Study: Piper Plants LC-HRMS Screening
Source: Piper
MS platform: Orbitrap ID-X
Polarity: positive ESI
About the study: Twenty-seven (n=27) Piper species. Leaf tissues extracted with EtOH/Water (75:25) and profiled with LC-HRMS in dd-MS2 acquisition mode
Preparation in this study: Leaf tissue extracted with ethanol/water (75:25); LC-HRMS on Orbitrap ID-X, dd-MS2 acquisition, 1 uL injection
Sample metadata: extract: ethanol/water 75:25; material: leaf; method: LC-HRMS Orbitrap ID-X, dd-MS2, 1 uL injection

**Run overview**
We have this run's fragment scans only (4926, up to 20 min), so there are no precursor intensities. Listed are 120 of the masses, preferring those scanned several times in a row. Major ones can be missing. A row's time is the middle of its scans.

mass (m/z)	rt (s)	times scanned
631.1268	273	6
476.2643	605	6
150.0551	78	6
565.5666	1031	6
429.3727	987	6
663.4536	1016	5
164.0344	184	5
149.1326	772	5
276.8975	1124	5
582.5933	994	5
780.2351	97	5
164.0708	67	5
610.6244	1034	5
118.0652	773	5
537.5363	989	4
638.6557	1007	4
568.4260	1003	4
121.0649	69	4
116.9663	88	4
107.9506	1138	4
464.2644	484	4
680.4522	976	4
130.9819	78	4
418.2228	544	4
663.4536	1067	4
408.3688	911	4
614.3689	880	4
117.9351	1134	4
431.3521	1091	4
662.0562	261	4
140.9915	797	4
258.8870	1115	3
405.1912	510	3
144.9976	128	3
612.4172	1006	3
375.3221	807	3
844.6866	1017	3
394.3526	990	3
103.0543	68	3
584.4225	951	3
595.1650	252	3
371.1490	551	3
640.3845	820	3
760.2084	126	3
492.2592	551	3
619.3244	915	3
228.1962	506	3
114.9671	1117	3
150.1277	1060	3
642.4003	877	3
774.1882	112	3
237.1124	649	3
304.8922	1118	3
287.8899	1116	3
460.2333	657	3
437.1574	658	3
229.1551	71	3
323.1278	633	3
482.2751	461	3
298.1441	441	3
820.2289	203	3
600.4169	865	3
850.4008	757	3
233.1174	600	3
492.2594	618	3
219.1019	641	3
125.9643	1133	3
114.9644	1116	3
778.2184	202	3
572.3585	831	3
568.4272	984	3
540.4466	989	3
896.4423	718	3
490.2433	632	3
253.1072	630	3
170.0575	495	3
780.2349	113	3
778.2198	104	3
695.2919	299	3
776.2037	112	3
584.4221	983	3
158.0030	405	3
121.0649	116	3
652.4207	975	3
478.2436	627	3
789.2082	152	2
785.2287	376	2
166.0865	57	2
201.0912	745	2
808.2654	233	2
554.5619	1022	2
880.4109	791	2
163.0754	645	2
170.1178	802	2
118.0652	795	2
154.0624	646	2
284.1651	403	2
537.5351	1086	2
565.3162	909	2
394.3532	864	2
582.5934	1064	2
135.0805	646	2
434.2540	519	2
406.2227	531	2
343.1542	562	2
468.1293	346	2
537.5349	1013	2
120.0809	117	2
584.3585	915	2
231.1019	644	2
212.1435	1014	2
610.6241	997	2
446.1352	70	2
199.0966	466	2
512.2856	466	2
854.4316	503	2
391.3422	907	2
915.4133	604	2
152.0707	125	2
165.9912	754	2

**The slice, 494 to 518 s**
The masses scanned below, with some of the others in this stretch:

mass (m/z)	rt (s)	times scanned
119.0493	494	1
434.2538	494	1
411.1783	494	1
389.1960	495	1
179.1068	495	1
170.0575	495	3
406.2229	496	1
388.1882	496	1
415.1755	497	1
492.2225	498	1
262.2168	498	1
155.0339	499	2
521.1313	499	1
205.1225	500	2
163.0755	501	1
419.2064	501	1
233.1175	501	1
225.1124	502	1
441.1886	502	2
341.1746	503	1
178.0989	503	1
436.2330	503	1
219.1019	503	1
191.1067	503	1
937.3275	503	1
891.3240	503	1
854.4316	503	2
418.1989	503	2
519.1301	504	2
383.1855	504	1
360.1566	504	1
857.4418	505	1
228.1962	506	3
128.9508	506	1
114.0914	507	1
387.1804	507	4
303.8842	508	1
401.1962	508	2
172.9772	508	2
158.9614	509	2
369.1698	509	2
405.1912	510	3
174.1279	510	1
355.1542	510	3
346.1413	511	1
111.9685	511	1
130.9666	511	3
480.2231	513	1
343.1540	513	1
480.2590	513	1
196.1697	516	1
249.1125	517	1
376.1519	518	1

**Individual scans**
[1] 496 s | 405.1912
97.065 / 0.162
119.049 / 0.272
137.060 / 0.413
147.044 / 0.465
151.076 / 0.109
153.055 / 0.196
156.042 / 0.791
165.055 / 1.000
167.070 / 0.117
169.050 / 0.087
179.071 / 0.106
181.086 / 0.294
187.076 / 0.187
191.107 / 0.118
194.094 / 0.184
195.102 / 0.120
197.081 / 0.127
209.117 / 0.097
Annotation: Ion C22H29O7+, likely [M+H]+ of C22H28O7; structure open.
Peak assignments:
  209.117 C12H17O3+
  197.081 C10H13O4+
  195.102 C11H15O3+
  194.094 C11H14O3+•
  191.107 C12H15O2+
  187.076 C12H11O2+
  181.086 C10H13O3+
  179.071 C10H11O3+
  169.050 C8H9O4+
  167.070 C9H11O3+
  165.055 C9H9O3+
  156.042 C7H8O4+•
  153.055 C8H9O3+
  151.076 C9H11O2+
  147.044 C9H7O2+
  137.060 C8H9O2+
  119.049 C8H7O+
  97.065 C6H9O+

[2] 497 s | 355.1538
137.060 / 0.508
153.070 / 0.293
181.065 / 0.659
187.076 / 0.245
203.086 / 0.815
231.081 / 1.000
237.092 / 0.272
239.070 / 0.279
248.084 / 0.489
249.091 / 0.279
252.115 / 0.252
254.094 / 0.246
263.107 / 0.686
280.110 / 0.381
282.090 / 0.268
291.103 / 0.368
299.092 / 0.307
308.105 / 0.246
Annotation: Ion C21H23O5+, likely [M+H]+ of C21H22O5; structure open.
Ranked candidates for C21H22O5 [M+H]+:
  21% Futoquinol, C=CCC1=CC(OC)(C(C)=Cc2ccc3c(c2)OCO3)C(OC)=CC1=O
  9% COC(=O)c1cc(C)c(C=Cc2cccc(OC)c2)c(C(=O)OC)c1C
  70% other
Peak assignments:
  299.092 C17H15O5+ (C4H8 lost)
  263.107 C18H15O2+ (C3H8O3 lost)
  254.094 C16H14O3+•
  252.115 C17H16O2+•
  249.091 C17H13O2+
  248.084 C17H12O2+•
  239.070 C15H11O3+
  203.086 C16H11+
  187.076 C12H11O2+
  181.065 C13H9O+
  153.070 C12H9+
  137.060 C8H9O2+

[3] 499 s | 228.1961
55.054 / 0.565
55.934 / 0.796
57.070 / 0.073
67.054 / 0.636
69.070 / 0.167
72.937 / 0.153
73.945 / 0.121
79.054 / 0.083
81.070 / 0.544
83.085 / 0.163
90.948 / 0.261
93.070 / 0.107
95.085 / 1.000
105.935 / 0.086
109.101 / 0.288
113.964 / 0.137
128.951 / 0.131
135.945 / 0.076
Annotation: Best ion formula, uncertain: C13H26NO2+.
Peak assignments:
  109.101 C8H13+
  95.085 C7H11+
  93.070 C7H9+
  83.085 C6H11+
  81.070 C6H9+
  79.054 C6H7+
  69.070 C5H9+
  67.054 C5H7+
  57.070 C4H9+
  55.054 C4H7+

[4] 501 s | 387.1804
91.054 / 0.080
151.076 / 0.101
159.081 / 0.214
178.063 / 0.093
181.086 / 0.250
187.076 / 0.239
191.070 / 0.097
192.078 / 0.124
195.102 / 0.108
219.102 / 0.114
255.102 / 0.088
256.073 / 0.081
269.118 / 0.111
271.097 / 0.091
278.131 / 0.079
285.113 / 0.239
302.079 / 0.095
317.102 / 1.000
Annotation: Ion formula C22H27O6+; adduct and structure open.
Peak assignments:
  317.102 C17H17O6+ (C5H10 lost)
  271.097 C16H15O4+
  269.118 C17H17O3+
  255.102 C16H15O3+
  219.102 C13H15O3+
  195.102 C11H15O3+
  192.078 C11H12O3+•
  191.070 C11H11O3+
  187.076 C12H11O2+
  181.086 C10H13O3+
  159.081 C11H11O+
  151.076 C9H11O2+
  91.054 C7H7+

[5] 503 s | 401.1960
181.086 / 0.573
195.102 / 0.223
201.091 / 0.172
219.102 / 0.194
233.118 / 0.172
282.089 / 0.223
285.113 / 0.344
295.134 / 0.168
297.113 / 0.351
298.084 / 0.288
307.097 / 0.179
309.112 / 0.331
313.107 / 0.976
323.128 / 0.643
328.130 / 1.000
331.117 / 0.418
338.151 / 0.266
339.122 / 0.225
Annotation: Ion formula C23H29O6+; adduct and structure open.
Peak assignments:
  339.122 C20H19O5+
  338.151 C21H22O4+•
  331.117 C18H19O6+ (C5H10 lost)
  328.130 C19H20O5+•
  323.128 C20H19O4+
  313.107 C18H17O5+ (C5H12O lost)
  298.084 C17H14O5+•
  297.113 C18H17O4+
  295.134 C19H19O3+
  285.113 C17H17O4+
  282.089 C17H14O4+•
  233.118 C14H17O3+
  219.102 C13H15O3+
  201.091 C13H13O2+
  195.102 C11H15O3+
  181.086 C10H13O3+

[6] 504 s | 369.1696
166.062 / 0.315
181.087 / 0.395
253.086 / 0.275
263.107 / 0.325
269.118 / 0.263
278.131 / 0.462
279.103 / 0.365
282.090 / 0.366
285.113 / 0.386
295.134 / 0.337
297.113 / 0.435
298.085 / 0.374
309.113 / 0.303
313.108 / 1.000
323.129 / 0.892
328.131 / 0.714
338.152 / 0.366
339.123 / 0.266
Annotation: Best ion formula, uncertain: C22H25O5+.

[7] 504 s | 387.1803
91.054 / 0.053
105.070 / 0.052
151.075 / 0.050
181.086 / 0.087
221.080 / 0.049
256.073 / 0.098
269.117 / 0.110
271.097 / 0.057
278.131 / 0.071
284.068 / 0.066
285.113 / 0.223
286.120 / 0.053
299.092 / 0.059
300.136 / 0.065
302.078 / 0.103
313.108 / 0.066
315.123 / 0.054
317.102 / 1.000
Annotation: Ion formula C22H27O6+; adduct and structure open.
Peak assignments:
  317.102 C17H17O6+ (C5H10 lost)
  315.123 C18H19O5+ (C4H8O lost)
  313.108 C18H17O5+ (C4H10O lost)
  302.078 C16H14O6+•
  299.092 C17H15O5+ (C5H12O lost)
  285.113 C17H17O4+
  271.097 C16H15O4+
  269.117 C17H17O3+
  221.080 C12H13O4+
  181.086 C10H13O3+
  151.075 C9H11O2+
  105.070 C8H9+
  91.054 C7H7+

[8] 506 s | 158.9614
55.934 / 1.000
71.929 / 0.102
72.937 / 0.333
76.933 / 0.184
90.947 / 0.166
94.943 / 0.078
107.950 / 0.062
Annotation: Likely salt cluster ion.

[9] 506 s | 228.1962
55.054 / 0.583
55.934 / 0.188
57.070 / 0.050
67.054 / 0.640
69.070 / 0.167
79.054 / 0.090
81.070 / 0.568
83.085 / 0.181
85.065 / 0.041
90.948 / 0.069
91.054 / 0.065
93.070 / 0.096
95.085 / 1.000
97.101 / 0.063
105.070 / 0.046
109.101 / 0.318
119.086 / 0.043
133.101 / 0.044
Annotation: Ion formula C13H26NO2+; adduct and structure open.
Peak assignments:
  133.101 C10H13+
  119.086 C9H11+
  109.101 C8H13+
  105.070 C8H9+
  97.101 C7H13+
  95.085 C7H11+
  93.070 C7H9+
  91.054 C7H7+
  85.065 C5H9O+
  83.085 C6H11+
  81.070 C6H9+
  79.054 C6H7+
  69.070 C5H9+
  67.054 C5H7+
  57.070 C4H9+
  55.054 C4H7+

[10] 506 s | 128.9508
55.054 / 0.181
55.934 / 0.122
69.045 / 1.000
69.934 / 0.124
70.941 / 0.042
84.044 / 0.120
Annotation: Best ion formula, uncertain: C2H3Cl2O2+. The call may need more than this one scan. Much of the strong signal is not assigned to this ion.

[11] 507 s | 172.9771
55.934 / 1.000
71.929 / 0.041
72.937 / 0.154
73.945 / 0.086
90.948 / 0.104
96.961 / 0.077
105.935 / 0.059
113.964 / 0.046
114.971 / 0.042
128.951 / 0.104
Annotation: Likely inorganic or metal-containing ion.

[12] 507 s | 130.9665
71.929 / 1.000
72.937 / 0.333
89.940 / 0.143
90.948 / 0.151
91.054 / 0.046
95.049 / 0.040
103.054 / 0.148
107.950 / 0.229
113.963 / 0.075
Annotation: Likely inorganic or metal-containing ion.

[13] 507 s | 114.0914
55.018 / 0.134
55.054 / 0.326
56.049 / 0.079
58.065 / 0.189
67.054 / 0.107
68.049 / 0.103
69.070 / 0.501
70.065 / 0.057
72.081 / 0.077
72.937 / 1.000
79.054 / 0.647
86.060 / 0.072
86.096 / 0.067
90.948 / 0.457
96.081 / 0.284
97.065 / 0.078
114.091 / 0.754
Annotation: Ion C6H12NO+, likely [M+H]+ of C6H11NO; structure open.
Ranked candidates:
  12% Caprolactam, OC1=NCCCCC1 as [M+H]+
  4% Aminocaproic acid, NCCCCCC(=O)O as [M+H-H2O]+
  4% Leucine, CC(C)CC(N)C(=O)O as [M+H-H2O]+
  3% 3-iminohexan-2-one, CCCC(=N)C(C)=O as [M+H]+
  77% other
Peak assignments:
  114.091 C6H12NO+ precursor
  97.065 C6H9O+ (NH3 lost)
  96.081 C6H10N+ (H2O lost)
  86.096 C5H12N+ (CO lost)
  86.060 C4H8NO+ (C2H4 lost)
  79.054 C6H7+ (H2O + NH3 lost)
  72.081 C4H10N+ (C2H2O lost)
  70.065 C4H8N+ (C2H4O lost)
  69.070 C5H9+ (CH3NO lost)
  68.049 C4H6N+ (C2H6O lost)
  67.054 C5H7+ (CH5NO lost)
  58.065 C3H8N+ (C3H4O lost)
  56.049 C3H6N+ (C3H6O lost)
  55.054 C4H7+ (C2H5NO lost)
  55.018 C3H3O+ (C3H9N lost)

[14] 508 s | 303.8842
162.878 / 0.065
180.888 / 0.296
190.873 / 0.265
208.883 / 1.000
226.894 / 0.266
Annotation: Likely inorganic or metal-containing ion.

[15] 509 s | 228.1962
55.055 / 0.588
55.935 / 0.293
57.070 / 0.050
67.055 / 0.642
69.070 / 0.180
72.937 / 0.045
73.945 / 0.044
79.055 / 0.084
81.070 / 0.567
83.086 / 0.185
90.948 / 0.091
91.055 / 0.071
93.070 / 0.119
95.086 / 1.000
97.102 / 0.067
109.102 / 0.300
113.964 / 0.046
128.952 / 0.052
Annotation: Ion formula C13H26NO2+; adduct and structure open.
Peak assignments:
  109.102 C8H13+
  97.102 C7H13+
  95.086 C7H11+
  93.070 C7H9+
  91.055 C7H7+
  83.086 C6H11+
  81.070 C6H9+
  79.055 C6H7+
  69.070 C5H9+
  67.055 C5H7+
  57.070 C4H9+
  55.055 C4H7+

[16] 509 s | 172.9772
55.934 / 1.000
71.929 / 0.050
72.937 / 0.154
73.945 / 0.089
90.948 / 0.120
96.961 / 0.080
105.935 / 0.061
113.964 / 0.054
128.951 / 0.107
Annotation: Likely inorganic or metal-containing ion.

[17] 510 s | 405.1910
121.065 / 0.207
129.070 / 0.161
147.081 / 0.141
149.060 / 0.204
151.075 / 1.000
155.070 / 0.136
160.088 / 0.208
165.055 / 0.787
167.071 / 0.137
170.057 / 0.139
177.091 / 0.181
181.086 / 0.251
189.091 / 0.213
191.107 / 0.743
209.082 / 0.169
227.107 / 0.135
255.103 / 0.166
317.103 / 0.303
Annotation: Ion C22H29O7+, likely [M+H]+ of C22H28O7; structure open.
Peak assignments:
  317.103 C17H17O6+ (C5H12O lost)
  209.082 C11H13O4+
  191.107 C12H15O2+
  189.091 C12H13O2+
  181.086 C10H13O3+
  177.091 C11H13O2+
  170.057 C8H10O4+•
  167.071 C9H11O3+
  165.055 C9H9O3+
  160.088 C11H12O+•
  155.070 C8H11O3+
  151.075 C9H11O2+
  149.060 C9H9O2+
  147.081 C10H11O+
  129.070 C10H9+
  121.065 C8H9O+

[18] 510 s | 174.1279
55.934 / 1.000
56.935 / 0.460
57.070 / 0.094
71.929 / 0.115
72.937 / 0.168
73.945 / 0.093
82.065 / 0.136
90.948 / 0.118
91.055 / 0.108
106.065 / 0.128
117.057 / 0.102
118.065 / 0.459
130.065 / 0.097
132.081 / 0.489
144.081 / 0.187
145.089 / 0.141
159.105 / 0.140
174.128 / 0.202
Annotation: Ion C12H16N+, likely [M+H]+ of C12H15N; structure open.
Ranked candidates for C12H15N [M+H]+:
  45% 2,2,4-Trimethyl-1,2-dihydroquinoline, CC1=CC(C)(C)Nc2ccccc21
  6% 2,2,3-trimethyl-1H-quinoline, CC1=Cc2ccccc2NC1(C)C
  49% other
Peak assignments:
  174.128 C12H16N+ precursor
  159.105 C11H13N+•
  145.089 C10H11N+•
  144.081 C10H10N+ (C2H6 lost)
  132.081 C9H10N+ (C3H6 lost)
  130.065 C9H8N+ (C3H8 lost)
  118.065 C8H8N+ (C4H8 lost)
  117.057 C8H7N+•
  106.065 C7H8N+ (C5H8 lost)
  91.055 C7H7+ (C5H9N lost)
  82.065 C5H8N+ (C7H8 lost)
  57.070 C4H9+

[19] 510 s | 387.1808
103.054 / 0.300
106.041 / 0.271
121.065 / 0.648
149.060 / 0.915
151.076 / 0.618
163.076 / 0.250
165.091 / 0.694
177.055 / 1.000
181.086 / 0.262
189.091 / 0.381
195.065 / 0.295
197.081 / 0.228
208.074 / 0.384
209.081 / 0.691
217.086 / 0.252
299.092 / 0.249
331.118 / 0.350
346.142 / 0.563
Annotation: Ion formula C22H27O6+; adduct and structure open.
Peak assignments:
  346.142 C19H22O6+•
  331.118 C18H19O6+ (C4H8 lost)
  299.092 C17H15O5+ (C5H12O lost)
  217.086 C13H13O3+
  209.081 C11H13O4+
  208.074 C11H12O4+•
  197.081 C10H13O4+
  195.065 C10H11O4+
  189.091 C12H13O2+
  181.086 C10H13O3+
  177.055 C10H9O3+
  165.091 C10H13O2+
  163.076 C10H11O2+
  151.076 C9H11O2+
  149.060 C9H9O2+
  121.065 C8H9O+
  106.041 C7H6O+•
  103.054 C8H7+

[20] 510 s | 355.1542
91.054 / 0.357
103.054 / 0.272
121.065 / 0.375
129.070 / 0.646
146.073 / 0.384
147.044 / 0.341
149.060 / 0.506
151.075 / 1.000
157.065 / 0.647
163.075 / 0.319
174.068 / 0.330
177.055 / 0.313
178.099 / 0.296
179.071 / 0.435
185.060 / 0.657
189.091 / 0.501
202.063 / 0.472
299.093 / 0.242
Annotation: Ion formula C21H23O5+; adduct and structure open.
Peak assignments:
  202.063 C12H10O3+•
  189.091 C12H13O2+
  185.060 C12H9O2+
  179.071 C10H11O3+
  178.099 C11H14O2+•
  177.055 C10H9O3+
  174.068 C11H10O2+•
  163.075 C10H11O2+
  157.065 C11H9O+
  151.075 C9H11O2+
  149.060 C9H9O2+
  147.044 C9H7O2+
  146.073 C10H10O+•
  129.070 C10H9+
  121.065 C8H9O+
  103.054 C8H7+
  91.054 C7H7+

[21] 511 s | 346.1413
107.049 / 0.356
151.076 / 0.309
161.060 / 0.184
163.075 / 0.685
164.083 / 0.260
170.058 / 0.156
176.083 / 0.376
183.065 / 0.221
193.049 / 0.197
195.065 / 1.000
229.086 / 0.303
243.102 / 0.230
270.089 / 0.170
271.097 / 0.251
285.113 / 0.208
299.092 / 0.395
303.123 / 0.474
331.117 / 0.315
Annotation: Reads as calcium adduct ion (CaC13H26N2O6+).

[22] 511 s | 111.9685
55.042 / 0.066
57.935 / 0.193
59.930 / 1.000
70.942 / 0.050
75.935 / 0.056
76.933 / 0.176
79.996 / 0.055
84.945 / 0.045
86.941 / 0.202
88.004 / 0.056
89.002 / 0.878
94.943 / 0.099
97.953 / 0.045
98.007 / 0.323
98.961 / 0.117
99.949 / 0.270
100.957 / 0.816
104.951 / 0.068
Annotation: Likely inorganic or metal-containing ion.

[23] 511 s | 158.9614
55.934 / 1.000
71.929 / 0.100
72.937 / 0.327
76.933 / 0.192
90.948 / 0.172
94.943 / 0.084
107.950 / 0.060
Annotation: Likely salt cluster ion.

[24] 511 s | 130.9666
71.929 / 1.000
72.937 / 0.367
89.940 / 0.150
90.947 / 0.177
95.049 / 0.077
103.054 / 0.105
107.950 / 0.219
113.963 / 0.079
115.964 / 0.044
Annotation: Likely inorganic or metal-containing ion.

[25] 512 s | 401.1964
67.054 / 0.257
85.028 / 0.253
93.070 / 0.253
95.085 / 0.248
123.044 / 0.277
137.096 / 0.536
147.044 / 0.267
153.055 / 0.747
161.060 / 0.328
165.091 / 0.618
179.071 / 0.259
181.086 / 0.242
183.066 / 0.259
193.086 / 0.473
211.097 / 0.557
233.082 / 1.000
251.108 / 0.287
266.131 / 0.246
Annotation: Best ion formula, uncertain: C23H29O6+.
Peak assignments:
  211.097 C11H15O4+
  193.086 C11H13O3+
  183.066 C9H11O4+
  181.086 C10H13O3+
  179.071 C10H11O3+
  165.091 C10H13O2+
  161.060 C10H9O2+
  153.055 C8H9O3+
  147.044 C9H7O2+
  137.096 C9H13O+
  123.044 C7H7O2+
  95.085 C7H11+
  93.070 C7H9+
  85.028 C4H5O2+
  67.054 C5H7+

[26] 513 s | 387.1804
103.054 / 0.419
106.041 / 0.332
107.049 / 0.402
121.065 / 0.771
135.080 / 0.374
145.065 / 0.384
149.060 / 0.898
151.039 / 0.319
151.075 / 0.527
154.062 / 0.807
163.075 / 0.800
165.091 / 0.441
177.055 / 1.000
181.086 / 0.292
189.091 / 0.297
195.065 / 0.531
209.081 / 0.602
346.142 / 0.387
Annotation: Ion formula C22H27O6+; adduct and structure open.
Peak assignments:
  346.142 C19H22O6+•
  209.081 C11H13O4+
  195.065 C10H11O4+
  189.091 C12H13O2+
  181.086 C10H13O3+
  177.055 C10H9O3+
  165.091 C10H13O2+
  163.075 C10H11O2+
  154.062 C8H10O3+•
  151.075 C9H11O2+
  151.039 C8H7O3+
  149.060 C9H9O2+
  145.065 C10H9O+
  135.080 C9H11O+
  121.065 C8H9O+
  107.049 C7H7O+
  106.041 C7H6O+•
  103.054 C8H7+

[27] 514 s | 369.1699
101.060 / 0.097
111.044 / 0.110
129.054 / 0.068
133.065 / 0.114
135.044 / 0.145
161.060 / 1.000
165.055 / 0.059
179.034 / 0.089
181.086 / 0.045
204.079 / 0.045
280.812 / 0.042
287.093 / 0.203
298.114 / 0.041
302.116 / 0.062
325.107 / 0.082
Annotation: Ion C22H25O5+, likely [M+H]+ of C22H24O5; structure open.
Peak assignments:
  325.107 C19H17O5+ (C3H8 lost)
  181.086 C10H13O3+
  179.034 C9H7O4+
  165.055 C9H9O3+
  161.060 C10H9O2+
  135.044 C8H7O2+
  133.065 C9H9O+
  129.054 C6H9O3+
  111.044 C6H7O2+
  101.060 C5H9O2+

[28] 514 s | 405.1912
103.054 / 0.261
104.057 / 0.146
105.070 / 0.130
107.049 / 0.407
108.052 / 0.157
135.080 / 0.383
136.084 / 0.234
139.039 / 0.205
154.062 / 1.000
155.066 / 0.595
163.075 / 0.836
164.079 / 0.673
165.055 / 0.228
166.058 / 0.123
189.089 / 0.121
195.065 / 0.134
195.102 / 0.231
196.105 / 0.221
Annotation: Ion C22H29O7+, likely [M+H]+ of C22H28O7; structure open.
Peak assignments:
  195.102 C11H15O3+
  195.065 C10H11O4+
  165.055 C9H9O3+
  163.075 C10H11O2+
  154.062 C8H10O3+•
  139.039 C7H7O3+
  135.080 C9H11O+
  107.049 C7H7O+
  105.070 C8H9+
  103.054 C8H7+

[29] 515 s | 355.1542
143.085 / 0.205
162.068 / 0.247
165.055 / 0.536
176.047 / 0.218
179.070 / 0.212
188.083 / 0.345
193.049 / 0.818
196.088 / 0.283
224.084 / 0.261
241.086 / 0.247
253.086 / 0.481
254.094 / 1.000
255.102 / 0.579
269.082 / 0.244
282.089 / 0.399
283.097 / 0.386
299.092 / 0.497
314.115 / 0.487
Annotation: Ion formula C21H23O5+; adduct and structure open.
Peak assignments:
  314.115 C18H18O5+•
  299.092 C17H15O5+ (C4H8 lost)
  283.097 C17H15O4+ (C4H8O lost)
  282.089 C17H14O4+•
  269.082 C16H13O4+ (C5H10O lost)
  255.102 C16H15O3+
  254.094 C16H14O3+•
  253.086 C16H13O3+
  241.086 C15H13O3+
  224.084 C15H12O2+•
  196.088 C14H12O+•
  193.049 C10H9O4+
  188.083 C12H12O2+•
  179.070 C10H11O3+
  176.047 C10H8O3+•
  165.055 C9H9O3+
  162.068 C10H10O2+•
  143.085 C11H11+

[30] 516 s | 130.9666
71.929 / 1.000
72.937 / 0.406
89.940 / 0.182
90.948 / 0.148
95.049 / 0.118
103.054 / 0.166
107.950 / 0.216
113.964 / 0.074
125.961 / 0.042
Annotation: Likely inorganic or metal-containing ion.

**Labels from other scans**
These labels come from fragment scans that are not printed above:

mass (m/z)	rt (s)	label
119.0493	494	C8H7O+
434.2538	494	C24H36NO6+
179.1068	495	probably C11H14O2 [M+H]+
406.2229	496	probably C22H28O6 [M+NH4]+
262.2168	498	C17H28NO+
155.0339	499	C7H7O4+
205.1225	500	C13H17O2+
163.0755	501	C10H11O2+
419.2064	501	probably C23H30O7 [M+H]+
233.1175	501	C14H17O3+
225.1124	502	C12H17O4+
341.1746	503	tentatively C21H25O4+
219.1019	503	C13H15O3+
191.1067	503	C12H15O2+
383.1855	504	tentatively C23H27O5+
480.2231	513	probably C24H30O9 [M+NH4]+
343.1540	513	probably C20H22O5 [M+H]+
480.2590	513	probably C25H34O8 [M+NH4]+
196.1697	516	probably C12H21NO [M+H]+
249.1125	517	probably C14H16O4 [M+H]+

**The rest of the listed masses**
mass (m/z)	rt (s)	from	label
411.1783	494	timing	probably [M+Na]+ of the molecule that gives 406.2229 (C22H28O6)
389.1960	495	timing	probably [M+H]+ of the molecule that gives 406.2229 (C22H28O6)
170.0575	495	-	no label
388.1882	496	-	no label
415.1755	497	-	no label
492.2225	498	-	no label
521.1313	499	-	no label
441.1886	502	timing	probably [M+Na]+ of the molecule that gives 419.2064 (C23H30O7)
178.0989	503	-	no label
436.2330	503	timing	probably [M+NH4]+ of the molecule that gives 419.2064 (C23H30O7)
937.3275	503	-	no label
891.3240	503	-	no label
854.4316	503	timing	probably [2M+NH4]+ of the molecule that gives 419.2064 (C23H30O7)
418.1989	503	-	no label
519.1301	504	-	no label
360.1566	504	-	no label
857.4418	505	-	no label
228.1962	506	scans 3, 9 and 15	tentatively C13H26NO2+
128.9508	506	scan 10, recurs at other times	tentatively C2H3Cl2O2+ (the spectrum may be mixed) (perhaps background, or a peak's tail)
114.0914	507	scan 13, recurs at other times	probably C6H11NO [M+H]+ (perhaps background, or a peak's tail)
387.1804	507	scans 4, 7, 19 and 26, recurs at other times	C22H27O6+ (perhaps background, or a peak's tail)
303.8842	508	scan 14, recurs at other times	probably an inorganic or metal-containing ion (perhaps background, or a peak's tail)
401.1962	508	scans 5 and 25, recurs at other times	C23H29O6+ (perhaps background, or a peak's tail)
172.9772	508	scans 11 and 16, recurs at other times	probably an inorganic or metal-containing ion (perhaps background, or a peak's tail)
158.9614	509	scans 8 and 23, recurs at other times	probably a salt cluster ion (perhaps background, or a peak's tail)
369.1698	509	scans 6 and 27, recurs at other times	probably C22H24O5 [M+H]+ (perhaps background, or a peak's tail)
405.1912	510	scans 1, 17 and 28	probably C22H28O7 [M+H]+
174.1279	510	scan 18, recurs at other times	probably C12H15N [M+H]+ (perhaps background, or a peak's tail)
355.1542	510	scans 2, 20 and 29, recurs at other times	probably C21H22O5 [M+H]+ (perhaps background, or a peak's tail)
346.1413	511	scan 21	probably a calcium adduct ion
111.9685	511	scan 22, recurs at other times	probably an inorganic or metal-containing ion (perhaps background, or a peak's tail)
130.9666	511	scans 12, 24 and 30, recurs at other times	probably an inorganic or metal-containing ion (perhaps background, or a peak's tail)
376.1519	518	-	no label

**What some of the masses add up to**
- At 496 s, 3 masses probably come from one molecule, C22H28O6: 406.2229 [M+NH4]+, 389.1960 [M+H]+ and 411.1783 [M+Na]+.
- At 501 s, 4 masses probably come from one molecule, C23H30O7: 419.2064 [M+H]+, 441.1886 [M+Na]+, 436.2330 [M+NH4]+ and 854.4316 [2M+NH4]+.